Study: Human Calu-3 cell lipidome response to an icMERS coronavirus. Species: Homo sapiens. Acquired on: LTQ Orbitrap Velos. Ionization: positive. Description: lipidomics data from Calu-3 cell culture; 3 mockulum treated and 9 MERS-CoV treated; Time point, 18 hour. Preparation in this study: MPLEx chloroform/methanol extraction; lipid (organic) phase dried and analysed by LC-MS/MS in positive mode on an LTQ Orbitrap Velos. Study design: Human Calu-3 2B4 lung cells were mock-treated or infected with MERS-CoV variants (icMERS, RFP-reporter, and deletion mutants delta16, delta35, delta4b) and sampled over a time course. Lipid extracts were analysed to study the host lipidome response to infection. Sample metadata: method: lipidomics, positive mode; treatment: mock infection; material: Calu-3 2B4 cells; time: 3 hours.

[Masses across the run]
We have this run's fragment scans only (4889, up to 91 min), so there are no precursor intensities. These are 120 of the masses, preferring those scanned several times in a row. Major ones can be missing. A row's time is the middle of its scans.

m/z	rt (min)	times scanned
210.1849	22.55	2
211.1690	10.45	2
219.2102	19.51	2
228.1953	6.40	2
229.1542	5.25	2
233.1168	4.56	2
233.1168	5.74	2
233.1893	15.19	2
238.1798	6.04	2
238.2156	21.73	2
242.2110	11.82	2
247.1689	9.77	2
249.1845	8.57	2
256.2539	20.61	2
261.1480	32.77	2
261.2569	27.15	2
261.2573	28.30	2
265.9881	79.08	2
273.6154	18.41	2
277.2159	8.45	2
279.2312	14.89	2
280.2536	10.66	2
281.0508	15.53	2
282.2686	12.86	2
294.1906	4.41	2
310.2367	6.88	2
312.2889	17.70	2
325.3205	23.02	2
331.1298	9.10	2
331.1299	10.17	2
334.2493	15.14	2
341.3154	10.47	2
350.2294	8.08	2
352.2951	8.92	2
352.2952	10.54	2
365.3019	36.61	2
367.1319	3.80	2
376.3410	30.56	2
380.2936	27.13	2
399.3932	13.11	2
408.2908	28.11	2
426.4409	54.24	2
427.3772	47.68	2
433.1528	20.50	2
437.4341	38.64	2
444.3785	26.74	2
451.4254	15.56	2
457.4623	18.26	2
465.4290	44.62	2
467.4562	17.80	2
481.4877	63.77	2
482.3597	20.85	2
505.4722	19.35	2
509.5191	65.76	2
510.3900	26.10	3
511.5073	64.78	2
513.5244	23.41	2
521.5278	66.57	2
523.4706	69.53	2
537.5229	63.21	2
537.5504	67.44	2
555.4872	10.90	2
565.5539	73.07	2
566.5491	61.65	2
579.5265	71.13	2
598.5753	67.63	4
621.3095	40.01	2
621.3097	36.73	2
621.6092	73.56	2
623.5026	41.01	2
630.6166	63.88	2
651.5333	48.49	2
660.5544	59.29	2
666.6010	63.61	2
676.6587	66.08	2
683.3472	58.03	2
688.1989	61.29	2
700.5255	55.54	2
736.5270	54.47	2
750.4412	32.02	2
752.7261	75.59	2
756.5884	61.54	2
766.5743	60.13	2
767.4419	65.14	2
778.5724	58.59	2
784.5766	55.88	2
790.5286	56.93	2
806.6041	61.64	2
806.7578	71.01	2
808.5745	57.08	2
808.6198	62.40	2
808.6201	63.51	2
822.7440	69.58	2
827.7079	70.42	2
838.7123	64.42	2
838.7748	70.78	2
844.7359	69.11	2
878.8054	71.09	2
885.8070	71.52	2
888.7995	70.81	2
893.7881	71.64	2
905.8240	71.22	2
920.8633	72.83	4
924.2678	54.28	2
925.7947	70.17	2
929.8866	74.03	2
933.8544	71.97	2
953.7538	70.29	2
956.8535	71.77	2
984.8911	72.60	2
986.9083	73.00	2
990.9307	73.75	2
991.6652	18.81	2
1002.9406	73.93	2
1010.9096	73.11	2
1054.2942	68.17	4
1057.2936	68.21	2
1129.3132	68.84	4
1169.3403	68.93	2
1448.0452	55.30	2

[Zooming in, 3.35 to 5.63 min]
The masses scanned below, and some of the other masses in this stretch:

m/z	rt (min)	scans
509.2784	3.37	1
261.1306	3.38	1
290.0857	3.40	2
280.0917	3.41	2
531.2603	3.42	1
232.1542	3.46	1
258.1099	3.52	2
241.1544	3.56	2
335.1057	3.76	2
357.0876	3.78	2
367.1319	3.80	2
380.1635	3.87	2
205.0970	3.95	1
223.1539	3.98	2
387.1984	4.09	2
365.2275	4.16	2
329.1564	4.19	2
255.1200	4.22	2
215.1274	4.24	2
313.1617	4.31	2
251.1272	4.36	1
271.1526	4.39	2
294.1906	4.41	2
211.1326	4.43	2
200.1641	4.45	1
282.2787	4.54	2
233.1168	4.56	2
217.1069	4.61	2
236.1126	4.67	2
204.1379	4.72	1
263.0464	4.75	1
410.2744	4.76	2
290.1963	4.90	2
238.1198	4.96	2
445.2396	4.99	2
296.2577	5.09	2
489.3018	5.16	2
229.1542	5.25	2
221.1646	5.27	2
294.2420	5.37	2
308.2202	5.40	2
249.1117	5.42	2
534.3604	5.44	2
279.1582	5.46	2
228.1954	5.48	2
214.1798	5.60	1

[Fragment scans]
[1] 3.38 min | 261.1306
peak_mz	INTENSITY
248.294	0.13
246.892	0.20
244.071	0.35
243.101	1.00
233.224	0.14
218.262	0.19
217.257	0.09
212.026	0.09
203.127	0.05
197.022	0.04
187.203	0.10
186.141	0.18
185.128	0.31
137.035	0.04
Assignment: Best ion formula, uncertain: C10H22NaO6+. Another ion of the same compound would help confirm this. Some main peaks are unassigned, so the spectrum may be mixed.

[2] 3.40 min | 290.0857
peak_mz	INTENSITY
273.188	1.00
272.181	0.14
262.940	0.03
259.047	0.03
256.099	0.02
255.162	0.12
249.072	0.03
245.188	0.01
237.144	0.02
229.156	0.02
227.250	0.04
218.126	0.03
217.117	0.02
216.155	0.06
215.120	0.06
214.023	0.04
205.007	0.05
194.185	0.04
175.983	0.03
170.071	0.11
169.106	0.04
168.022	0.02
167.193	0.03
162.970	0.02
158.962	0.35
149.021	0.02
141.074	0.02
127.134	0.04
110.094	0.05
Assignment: Best ion formula, uncertain: C10H13N5NaO4+. Another ion of the same compound would help confirm this. Some main peaks are unassigned, so the spectrum may be mixed.

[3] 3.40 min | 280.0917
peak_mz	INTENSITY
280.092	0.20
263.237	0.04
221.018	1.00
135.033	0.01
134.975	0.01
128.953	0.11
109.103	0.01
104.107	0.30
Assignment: Glycero-3-phosphocholine, C[N+](C)(C)CCOP(=O)([O-])OCC(O)CO; C8H20NO6P, [M+Na]+. No standard was run.
Fragment ions:
- 280.092: C8H20NNaO6P+ (precursor)
- 221.018: C5H11NaO6P+ (*CCOP(=O)([O-])OCC(O)CO)
- 104.107: C5H14NO+ choline
Ranked candidates for C8H20NO6P [M+Na]+:
- Glycero-3-phosphocholine, C[N+](C)(C)CCOP(=O)([O-])OCC(O)CO 0.95
- none of these 0.05

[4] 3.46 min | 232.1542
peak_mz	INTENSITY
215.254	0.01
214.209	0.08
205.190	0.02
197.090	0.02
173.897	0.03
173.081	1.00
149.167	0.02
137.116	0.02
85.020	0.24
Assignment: Ion formula C11H22NO4+; adduct and structure open.
Fragment ions:
- 173.081: C8H13O4+ (loss of C3H9N)

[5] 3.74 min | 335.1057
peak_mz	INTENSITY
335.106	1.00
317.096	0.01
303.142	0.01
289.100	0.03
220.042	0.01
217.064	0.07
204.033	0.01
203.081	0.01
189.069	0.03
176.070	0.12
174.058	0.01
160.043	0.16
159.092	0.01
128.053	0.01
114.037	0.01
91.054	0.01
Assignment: [M+H]+ of Penicillin G (C16H18N2O4S); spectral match. CC1(C)SC2C(N=C(O)Cc3ccccc3)C(=O)N2C1C(=O)O. (Carboxylic acids and derivatives).
Fragment ions:
- 335.106: C16H19N2O4S+ (precursor)
- 317.096: C16H17N2O3S+ (loss of H2O)
- 289.100: C15H17N2O2S+ (loss of CH2O2)
- 220.042: C11H10NO2S+ (loss of C5H9NO2)
- 217.064: C8H13N2O3S+ (loss of C8H6O)
- 203.081: C11H11N2O2+ (loss of C5H8O2S)
- 176.070: C10H10NO2+ (loss of C6H9NO2S)
- 174.058: C7H12NO2S+ (loss of C9H7NO2)
- 160.043: C6H10NO2S+ (loss of C10H9NO2)
- 128.053: C6H10NS+
- 114.037: C5H8NS+
- 91.054: C7H7+ benzyl/tropylium

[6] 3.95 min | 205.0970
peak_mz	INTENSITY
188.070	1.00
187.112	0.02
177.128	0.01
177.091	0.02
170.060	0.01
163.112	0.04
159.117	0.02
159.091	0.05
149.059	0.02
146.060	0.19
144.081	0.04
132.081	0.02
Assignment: Tryptophan, C11H12N2O2, [M+H]+, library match (level 2). SMILES NC(Cc1c[nH]c2ccccc12)C(=O)O The spectrum does not separate it from O=C(O)CNCc1c[nH]c2ccccc12.
Fragment ions:
- 188.070: C11H10NO2+ (loss of NH3)
- 170.060: C11H8NO+ (loss of H2O + NH3)
- 159.091: C10H11N2+ (loss of CH2O2)
- 146.060: C9H8NO+ (loss of C2H5NO)
- 144.081: C10H10N+ (loss of CH3NO2)
- 132.081: C9H10N+ (loss of C2H3NO2)

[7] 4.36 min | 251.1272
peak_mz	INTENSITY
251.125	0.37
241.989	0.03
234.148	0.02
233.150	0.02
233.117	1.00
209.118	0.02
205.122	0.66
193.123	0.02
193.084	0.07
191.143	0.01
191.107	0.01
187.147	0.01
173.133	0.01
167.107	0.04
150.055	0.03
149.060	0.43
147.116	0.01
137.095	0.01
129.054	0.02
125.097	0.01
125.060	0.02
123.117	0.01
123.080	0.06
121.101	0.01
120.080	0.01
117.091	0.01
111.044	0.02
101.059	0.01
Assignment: Ion C14H19O4+, likely [M+H]+ of C14H18O4; structure open.
Fragment ions:
- 251.125: C14H19O4+ (precursor)
- 233.117: C14H17O3+ (loss of H2O)
- 205.122: C13H17O2+ (loss of CH2O2)
- 149.060: C9H9O2+ (loss of C5H10O2)
- 123.080: C8H11O+ (loss of C6H8O3)

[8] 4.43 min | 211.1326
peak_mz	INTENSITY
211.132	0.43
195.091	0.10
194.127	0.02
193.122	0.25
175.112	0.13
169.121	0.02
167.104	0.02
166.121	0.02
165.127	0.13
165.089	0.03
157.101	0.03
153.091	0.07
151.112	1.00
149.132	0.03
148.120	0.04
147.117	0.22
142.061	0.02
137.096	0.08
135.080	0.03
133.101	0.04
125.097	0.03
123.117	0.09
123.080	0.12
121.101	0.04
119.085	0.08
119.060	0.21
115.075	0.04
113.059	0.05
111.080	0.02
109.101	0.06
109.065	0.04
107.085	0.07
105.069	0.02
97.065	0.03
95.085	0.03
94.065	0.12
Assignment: Ion formula C12H19O3+; adduct and structure open. Likely class: Lactones.
Fragment ions:
- 211.132: C12H19O3+ (precursor)
- 193.122: C12H17O2+ (loss of H2O)
- 175.112: C12H15O+ (loss of 2 H2O)
- 165.127: C11H17O+ (loss of CH2O2)
- 153.091: C9H13O2+ (loss of C3H6O)
- 151.112: C10H15O+ (loss of C2H4O2)
- 147.117: C11H15+ (loss of CH2O2 + H2O)
- 137.096: C9H13O+ (loss of C3H6O2)
- 123.117: C9H15+ (loss of C3H4O3)
- 123.080: C8H11O+ (loss of C4H8O2)
- 121.101: C9H13+ (loss of C3H6O3)
- 119.085: C9H11+ (loss of C3H8O3)
- 115.075: C6H11O2+ (loss of C6H8O)
- 113.059: C6H9O2+ (loss of C6H10O)
- 109.101: C8H13+ (loss of C4H6O3)
- 107.085: C8H11+ (loss of C4H8O3)

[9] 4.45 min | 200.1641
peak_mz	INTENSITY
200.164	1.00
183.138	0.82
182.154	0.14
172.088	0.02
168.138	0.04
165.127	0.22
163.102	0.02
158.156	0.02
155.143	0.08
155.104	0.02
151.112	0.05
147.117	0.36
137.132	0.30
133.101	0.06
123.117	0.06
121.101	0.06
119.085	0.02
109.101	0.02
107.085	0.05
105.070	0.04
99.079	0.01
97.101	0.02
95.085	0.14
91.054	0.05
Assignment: Ion formula C11H22NO2+; adduct and structure open.
Fragment ions:
- 200.164: C11H22NO2+ (precursor)
- 183.138: C11H19O2+ (loss of NH3)
- 182.154: C11H20NO+ (loss of H2O)
- 168.138: C10H18NO+ (loss of CH4O)
- 165.127: C11H17O+ (loss of H2O + NH3)
- 155.143: C10H19O+ (loss of CH3NO)
- 151.112: C10H15O+
- 147.117: C11H15+ (loss of 2 H2O + NH3)
- 137.132: C10H17+ (loss of CH5NO2)
- 133.101: C10H13+
- 123.117: C9H15+ (loss of C2H7NO2)
- 121.101: C9H13+
- 107.085: C8H11+
- 105.070: C8H9+
- 95.085: C7H11+ (loss of C4H11NO2)
- 91.054: C7H7+

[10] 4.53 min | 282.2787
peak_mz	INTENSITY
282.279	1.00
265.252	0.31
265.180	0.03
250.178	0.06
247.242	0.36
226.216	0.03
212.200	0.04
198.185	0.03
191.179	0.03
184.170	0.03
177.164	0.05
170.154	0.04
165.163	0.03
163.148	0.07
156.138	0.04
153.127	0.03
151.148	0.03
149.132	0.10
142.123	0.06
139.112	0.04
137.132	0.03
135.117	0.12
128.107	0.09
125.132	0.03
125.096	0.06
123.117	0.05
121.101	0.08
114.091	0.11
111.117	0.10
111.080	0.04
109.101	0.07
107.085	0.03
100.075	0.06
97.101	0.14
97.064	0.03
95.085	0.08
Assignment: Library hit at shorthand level: FA 18:1 amide | C18H35NO | [M+H]+. Compound class: fatty acid amide.
Fragment ions:
- 282.279: C18H36NO+ (precursor)
- 265.252: C18H33O+ (loss of NH3)
- 247.242: C18H31+ (loss of H2O + NH3)
- 226.216: C14H28NO+ (loss of C4H8)
- 212.200: C13H26NO+ (loss of C5H10)
- 198.185: C12H24NO+ (loss of C6H12)
- 184.170: C11H22NO+ (loss of C7H14)
- 170.154: C10H20NO+ (loss of C8H16)
- 165.163: C12H21+ (loss of C6H15NO)
- 156.138: C9H18NO+ (loss of C9H18)
- 153.127: C10H17O+ (loss of C8H19N)
- 151.148: C11H19+ (loss of C7H17NO)
- 149.132: C11H17+
- 142.123: C8H16NO+ (loss of C10H20)
- 139.112: C9H15O+ (loss of C9H21N)
- 137.132: C10H17+ (loss of C8H19NO)
- 135.117: C10H15+
- 128.107: C7H14NO+ (loss of C11H22)
- 125.132: C9H17+ (loss of C9H19NO)
- 125.096: C8H13O+ (loss of C10H23N)
- 123.117: C9H15+ (loss of C9H21NO)
- 121.101: C9H13+
- 114.091: C6H12NO+ (loss of C12H24)
- 111.117: C8H15+ (loss of C10H21NO)
- 111.080: C7H11O+ (loss of C11H25N)
- 109.101: C8H13+ (loss of C10H23NO)
- 107.085: C8H11+
- 100.075: C5H10NO+ (loss of C13H26)
- 97.101: C7H13+ (loss of C11H23NO)
- 97.064: C6H9O+ (loss of C12H27N)
- 95.085: C7H11+ (loss of C11H25NO)

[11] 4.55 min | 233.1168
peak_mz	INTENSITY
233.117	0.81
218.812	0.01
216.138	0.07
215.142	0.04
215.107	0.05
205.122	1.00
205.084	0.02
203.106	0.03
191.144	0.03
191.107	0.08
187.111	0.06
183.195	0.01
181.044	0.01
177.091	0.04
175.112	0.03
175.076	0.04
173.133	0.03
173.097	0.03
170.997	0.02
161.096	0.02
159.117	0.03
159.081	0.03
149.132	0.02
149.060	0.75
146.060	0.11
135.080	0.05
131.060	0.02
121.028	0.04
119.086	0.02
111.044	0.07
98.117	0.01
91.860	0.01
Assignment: Ion formula C14H17O3+; adduct and structure open.
Fragment ions:
- 233.117: C14H17O3+ (precursor)
- 215.107: C14H15O2+ (loss of H2O)
- 205.122: C13H17O2+ (loss of CO)
- 191.107: C12H15O2+ (loss of C2H2O)
- 187.111: C13H15O+ (loss of CH2O2)
- 149.060: C9H9O2+ (loss of C5H8O)
- 135.080: C9H11O+ (loss of C5H6O2)
- 111.044: C6H7O2+ (loss of C8H10O)

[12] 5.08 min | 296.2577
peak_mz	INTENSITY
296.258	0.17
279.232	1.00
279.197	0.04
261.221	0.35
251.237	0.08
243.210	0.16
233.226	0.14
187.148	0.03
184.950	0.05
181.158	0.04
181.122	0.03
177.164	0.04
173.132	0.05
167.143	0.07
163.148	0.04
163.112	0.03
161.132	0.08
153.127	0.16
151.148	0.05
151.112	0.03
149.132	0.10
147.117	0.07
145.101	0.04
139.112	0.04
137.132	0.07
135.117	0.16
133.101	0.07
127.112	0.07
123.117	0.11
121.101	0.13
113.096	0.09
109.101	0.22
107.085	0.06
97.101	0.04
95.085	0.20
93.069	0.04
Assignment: Ion formula C18H34NO2+; adduct and structure open.
Fragment ions:
- 296.258: C18H34NO2+ (precursor)
- 279.232: C18H31O2+ (loss of NH3)
- 261.221: C18H29O+ (loss of H2O + NH3)
- 251.237: C17H31O+ (loss of CH3NO)
- 243.210: C18H27+ (loss of 2 H2O + NH3)
- 233.226: C17H29+ (loss of CH5NO2)
- 181.158: C12H21O+ (loss of C6H13NO)
- 167.143: C11H19O+ (loss of C7H15NO)
- 161.132: C12H17+
- 153.127: C10H17O+ (loss of C8H17NO)
- 151.148: C11H19+ (loss of C7H15NO2)
- 149.132: C11H17+ (loss of C7H17NO2)
- 147.117: C11H15+
- 139.112: C9H15O+ (loss of C9H19NO)
- 137.132: C10H17+ (loss of C8H17NO2)
- 135.117: C10H15+ (loss of C8H19NO2)
- 133.101: C10H13+
- 127.112: C8H15O+ (loss of C10H19NO)
- 123.117: C9H15+ (loss of C9H19NO2)
- 121.101: C9H13+ (loss of C9H21NO2)
- 113.096: C7H13O+ (loss of C11H21NO)
- 109.101: C8H13+ (loss of C10H21NO2)
- 107.085: C8H11+ (loss of C10H23NO2)
- 95.085: C7H11+
- 93.069: C7H9+

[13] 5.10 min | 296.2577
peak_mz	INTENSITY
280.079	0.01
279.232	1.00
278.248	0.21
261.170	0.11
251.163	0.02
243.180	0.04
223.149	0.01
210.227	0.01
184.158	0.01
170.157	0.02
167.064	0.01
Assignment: Ion formula C18H34NO2+; adduct and structure open.
Fragment ions:
- 279.232: C18H31O2+ (loss of NH3)
- 278.248: C18H32NO+ (loss of H2O)

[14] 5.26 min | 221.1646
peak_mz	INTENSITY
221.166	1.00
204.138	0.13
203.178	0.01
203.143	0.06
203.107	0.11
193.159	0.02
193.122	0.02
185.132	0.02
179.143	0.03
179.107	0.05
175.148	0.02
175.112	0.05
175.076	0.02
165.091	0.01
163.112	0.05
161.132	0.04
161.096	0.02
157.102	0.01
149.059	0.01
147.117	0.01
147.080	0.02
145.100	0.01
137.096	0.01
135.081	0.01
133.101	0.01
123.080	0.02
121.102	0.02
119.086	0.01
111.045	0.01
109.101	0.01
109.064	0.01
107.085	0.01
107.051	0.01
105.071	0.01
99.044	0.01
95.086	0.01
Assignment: Best ion formula, uncertain: C13H21N2O+. Another ion of the same compound would help confirm this.
Fragment ions:
- 221.166: C13H21N2O+ (precursor)
- 204.138: C13H18NO+ (loss of NH3)
- 179.143: C12H19O+ (loss of CH2N2)
- 175.112: C12H15O+ (loss of CH6N2)
- 163.112: C11H15O+ (loss of C2H6N2)
- 161.132: C12H17+ (loss of CH4N2O)
- 161.096: C11H13O+ (loss of C2H8N2)
- 157.102: C12H13+
- 147.117: C11H15+ (loss of C2H6N2O)
- 147.080: C10H11O+ (loss of C3H10N2)
- 145.100: C11H13+ (loss of C2H8N2O)
- 137.096: C9H13O+ (loss of C4H8N2)
- 135.081: C9H11O+ (loss of C4H10N2)
- 133.101: C10H13+ (loss of C3H8N2O)
- 123.080: C8H11O+ (loss of C5H10N2)
- 121.102: C9H13+ (loss of C4H8N2O)
- 119.086: C9H11+ (loss of C4H10N2O)
- 109.101: C8H13+ (loss of C5H8N2O)
- 109.064: C7H9O+ (loss of C6H12N2)
- 107.085: C8H11+ (loss of C5H10N2O)
- 95.086: C7H11+ (loss of C6H10N2O)

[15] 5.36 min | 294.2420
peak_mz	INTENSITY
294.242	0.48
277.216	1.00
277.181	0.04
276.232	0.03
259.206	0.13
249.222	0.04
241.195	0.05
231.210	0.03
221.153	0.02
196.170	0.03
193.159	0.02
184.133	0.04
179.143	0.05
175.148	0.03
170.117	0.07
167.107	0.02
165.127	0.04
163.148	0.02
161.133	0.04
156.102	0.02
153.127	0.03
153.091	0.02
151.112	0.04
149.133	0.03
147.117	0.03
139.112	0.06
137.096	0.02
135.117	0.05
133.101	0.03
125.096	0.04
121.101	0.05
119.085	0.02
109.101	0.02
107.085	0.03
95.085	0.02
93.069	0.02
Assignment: Ion formula C18H32NO2+; adduct and structure open.
Fragment ions:
- 294.242: C18H32NO2+ (precursor)
- 277.216: C18H29O2+ (loss of NH3)
- 259.206: C18H27O+ (loss of H2O + NH3)
- 249.222: C17H29O+ (loss of CH3NO)
- 241.195: C18H25+ (loss of 2 H2O + NH3)
- 179.143: C12H19O+ (loss of C6H13NO)
- 170.117: C9H16NO2+ (loss of C9H16)
- 165.127: C11H17O+ (loss of C7H15NO)
- 161.133: C12H17+ (loss of C6H15NO2)
- 139.112: C9H15O+ (loss of C9H17NO)
- 135.117: C10H15+ (loss of C8H17NO2)
- 125.096: C8H13O+ (loss of C10H19NO)
- 121.101: C9H13+ (loss of C9H19NO2)

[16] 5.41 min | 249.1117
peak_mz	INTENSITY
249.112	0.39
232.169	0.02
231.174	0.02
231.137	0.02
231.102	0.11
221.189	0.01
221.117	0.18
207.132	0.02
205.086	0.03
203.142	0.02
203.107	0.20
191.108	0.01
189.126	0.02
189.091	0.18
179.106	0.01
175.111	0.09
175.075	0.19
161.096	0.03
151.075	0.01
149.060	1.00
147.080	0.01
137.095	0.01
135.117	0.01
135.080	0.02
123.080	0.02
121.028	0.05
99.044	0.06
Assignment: Ion formula C14H17O4+; adduct and structure open.
Fragment ions:
- 249.112: C14H17O4+ (precursor)
- 231.102: C14H15O3+ (loss of H2O)
- 221.117: C13H17O3+ (loss of CO)
- 203.107: C13H15O2+ (loss of CH2O2)
- 189.091: C12H13O2+ (loss of C2H4O2)
- 175.111: C12H15O+ (loss of C2H2O3)
- 175.075: C11H11O2+ (loss of C3H6O2)
- 149.060: C9H9O2+ (loss of C5H8O2)
- 121.028: C7H5O2+ (loss of C7H12O2)
- 99.044: C5H7O2+ (loss of C9H10O2)

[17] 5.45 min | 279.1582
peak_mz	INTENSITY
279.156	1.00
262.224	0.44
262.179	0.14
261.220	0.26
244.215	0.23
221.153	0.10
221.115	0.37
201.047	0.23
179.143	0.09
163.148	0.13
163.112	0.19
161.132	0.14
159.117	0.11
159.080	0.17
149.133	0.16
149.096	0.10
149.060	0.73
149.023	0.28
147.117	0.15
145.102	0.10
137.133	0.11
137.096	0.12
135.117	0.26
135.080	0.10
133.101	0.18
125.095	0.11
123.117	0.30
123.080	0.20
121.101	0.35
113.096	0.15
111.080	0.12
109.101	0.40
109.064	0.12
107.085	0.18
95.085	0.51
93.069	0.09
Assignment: Ion formula C16H23O4+; adduct and structure open.
Fragment ions:
- 279.156: C16H23O4+ (precursor)
- 221.153: C14H21O2+ (loss of C2H2O2)
- 179.143: C12H19O+ (loss of C4H4O3)
- 163.148: C12H19+ (loss of C4H4O4)
- 163.112: C11H15O+ (loss of C5H8O3)
- 161.132: C12H17+ (loss of C4H6O4)
- 159.117: C12H15+ (loss of C4H8O4)
- 159.080: C11H11O+ (loss of C5H12O3)
- 149.133: C11H17+ (loss of C5H6O4)
- 149.096: C10H13O+ (loss of C6H10O3)
- 149.060: C9H9O2+ (loss of C7H14O2)
- 149.023: C8H5O3+ (loss of C8H18O)
- 147.117: C11H15+ (loss of C5H8O4)
- 145.102: C11H13+ (loss of C5H10O4)
- 137.133: C10H17+ (loss of C6H6O4)
- 137.096: C9H13O+ (loss of C7H10O3)
- 135.117: C10H15+ (loss of C6H8O4)
- 135.080: C9H11O+ (loss of C7H12O3)
- 133.101: C10H13+ (loss of C6H10O4)
- 125.095: C8H13O+ (loss of C8H10O3)
- 123.117: C9H15+ (loss of C7H8O4)
- 123.080: C8H11O+ (loss of C8H12O3)
- 121.101: C9H13+ (loss of C7H10O4)
- 113.096: C7H13O+ (loss of C9H10O3)
- 111.080: C7H11O+ (loss of C9H12O3)
- 109.101: C8H13+ (loss of C8H10O4)
- 109.064: C7H9O+ (loss of C9H14O3)
- 107.085: C8H11+ (loss of C8H12O4)
- 95.085: C7H11+ (loss of C9H12O4)
- 93.069: C7H9+ (loss of C9H14O4)

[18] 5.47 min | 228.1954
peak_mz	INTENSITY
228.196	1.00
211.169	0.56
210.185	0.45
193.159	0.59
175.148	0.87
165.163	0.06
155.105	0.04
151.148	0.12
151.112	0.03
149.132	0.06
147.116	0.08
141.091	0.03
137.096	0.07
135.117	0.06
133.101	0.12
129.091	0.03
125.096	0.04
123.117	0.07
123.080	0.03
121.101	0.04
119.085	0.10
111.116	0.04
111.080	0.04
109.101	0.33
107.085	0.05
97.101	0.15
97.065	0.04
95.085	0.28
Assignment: Ion formula C13H26NO2+; adduct and structure open. Likely class: Fatty Acyls.
Fragment ions:
- 228.196: C13H26NO2+ (precursor)
- 211.169: C13H23O2+ (loss of NH3)
- 210.185: C13H24NO+ (loss of H2O)
- 193.159: C13H21O+ (loss of H2O + NH3)
- 175.148: C13H19+ (loss of 2 H2O + NH3)
- 165.163: C12H21+ (loss of CH5NO2)
- 151.148: C11H19+ (loss of C2H7NO2)
- 149.132: C11H17+
- 147.116: C11H15+
- 135.117: C10H15+
- 133.101: C10H13+
- 125.096: C8H13O+ (loss of C5H13NO)
- 123.117: C9H15+ (loss of C4H11NO2)
- 121.101: C9H13+
- 119.085: C9H11+
- 111.116: C8H15+ (loss of C5H11NO2)
- 111.080: C7H11O+ (loss of C6H15NO)
- 109.101: C8H13+ (loss of C5H13NO2)
- 107.085: C8H11+
- 97.101: C7H13+ (loss of C6H13NO2)
- 97.065: C6H9O+ (loss of C7H17NO)
- 95.085: C7H11+ (loss of C6H15NO2)

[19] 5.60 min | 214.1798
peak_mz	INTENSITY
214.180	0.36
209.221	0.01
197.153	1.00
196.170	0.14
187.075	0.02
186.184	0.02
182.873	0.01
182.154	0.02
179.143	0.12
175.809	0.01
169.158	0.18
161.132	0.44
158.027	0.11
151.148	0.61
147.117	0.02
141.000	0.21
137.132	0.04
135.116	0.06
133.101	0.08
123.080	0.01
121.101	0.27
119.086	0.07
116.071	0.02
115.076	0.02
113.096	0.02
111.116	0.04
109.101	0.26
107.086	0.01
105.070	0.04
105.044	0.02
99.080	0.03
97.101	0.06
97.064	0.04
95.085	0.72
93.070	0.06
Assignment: Ion formula C12H24NO2+; adduct and structure open.
Fragment ions:
- 214.180: C12H24NO2+ (precursor)
- 197.153: C12H21O2+ (loss of NH3)
- 196.170: C12H22NO+ (loss of H2O)
- 179.143: C12H19O+ (loss of H2O + NH3)
- 169.158: C11H21O+ (loss of CH3NO)
- 161.132: C12H17+ (loss of 2 H2O + NH3)
- 151.148: C11H19+ (loss of CH5NO2)
- 135.116: C10H15+
- 133.101: C10H13+
- 121.101: C9H13+
- 119.086: C9H11+
- 109.101: C8H13+ (loss of C4H11NO2)
- 105.070: C8H9+
- 97.101: C7H13+ (loss of C5H11NO2)
- 97.064: C6H9O+ (loss of C6H15NO)
- 95.085: C7H11+ (loss of C5H13NO2)
- 93.070: C7H9+

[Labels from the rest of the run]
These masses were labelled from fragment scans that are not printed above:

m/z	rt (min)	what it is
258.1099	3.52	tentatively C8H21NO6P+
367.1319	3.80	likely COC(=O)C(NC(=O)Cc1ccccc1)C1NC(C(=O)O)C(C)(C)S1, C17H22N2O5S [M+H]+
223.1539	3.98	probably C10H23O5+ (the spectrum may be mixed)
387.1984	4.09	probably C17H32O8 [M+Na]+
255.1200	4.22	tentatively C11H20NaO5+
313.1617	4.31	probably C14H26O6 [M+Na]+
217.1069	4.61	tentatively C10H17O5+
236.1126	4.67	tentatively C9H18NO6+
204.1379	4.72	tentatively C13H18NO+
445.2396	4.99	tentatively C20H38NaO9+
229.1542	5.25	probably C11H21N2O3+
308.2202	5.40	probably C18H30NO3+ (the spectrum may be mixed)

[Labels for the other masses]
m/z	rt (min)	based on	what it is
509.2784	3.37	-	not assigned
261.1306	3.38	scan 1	tentatively C10H22NaO6+ (the spectrum may be mixed)
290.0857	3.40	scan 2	tentatively C10H13N5NaO4+ (the spectrum may be mixed)
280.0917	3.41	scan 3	Glycero-3-phosphocholine, C8H20NO6P [M+Na]+
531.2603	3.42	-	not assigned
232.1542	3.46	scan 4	C11H22NO4+
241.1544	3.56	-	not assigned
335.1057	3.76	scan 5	putatively Penicillin G, C16H18N2O4S [M+H]+
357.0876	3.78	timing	probably [M+Na]+ of the molecule that gives 335.1057 (putatively Penicillin G)
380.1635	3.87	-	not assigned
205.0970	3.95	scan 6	putatively Tryptophan or an isomer, C11H12N2O2 [M+H]+
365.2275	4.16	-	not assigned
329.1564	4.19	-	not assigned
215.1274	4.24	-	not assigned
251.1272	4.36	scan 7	probably C14H18O4 [M+H]+
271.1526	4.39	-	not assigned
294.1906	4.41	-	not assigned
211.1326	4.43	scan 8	C12H19O3+
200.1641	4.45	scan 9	C11H22NO2+
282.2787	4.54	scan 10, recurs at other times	putatively FA 18:1 amide, C18H35NO [M+H]+, usually a lab contaminant (perhaps background, or a peak's tail)
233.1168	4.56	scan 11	C14H17O3+
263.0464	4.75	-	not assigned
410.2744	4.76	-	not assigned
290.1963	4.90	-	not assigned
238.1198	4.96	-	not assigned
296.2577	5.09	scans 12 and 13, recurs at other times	C18H34NO2+ (perhaps background, or a peak's tail)
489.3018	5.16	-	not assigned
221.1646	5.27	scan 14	tentatively C13H21N2O+
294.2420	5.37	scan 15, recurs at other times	C18H32NO2+ (perhaps background, or a peak's tail)
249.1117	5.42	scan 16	C14H17O4+
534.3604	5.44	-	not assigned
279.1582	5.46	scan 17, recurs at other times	C16H23O4+ (perhaps background, or a peak's tail)
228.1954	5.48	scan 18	C13H26NO2+
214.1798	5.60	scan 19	C12H24NO2+

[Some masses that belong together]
- At 3.76 min, 2 masses probably come from one molecule, putatively Penicillin G (C16H18N2O4S): 335.1057 [M+H]+ and 357.0876 [M+Na]+.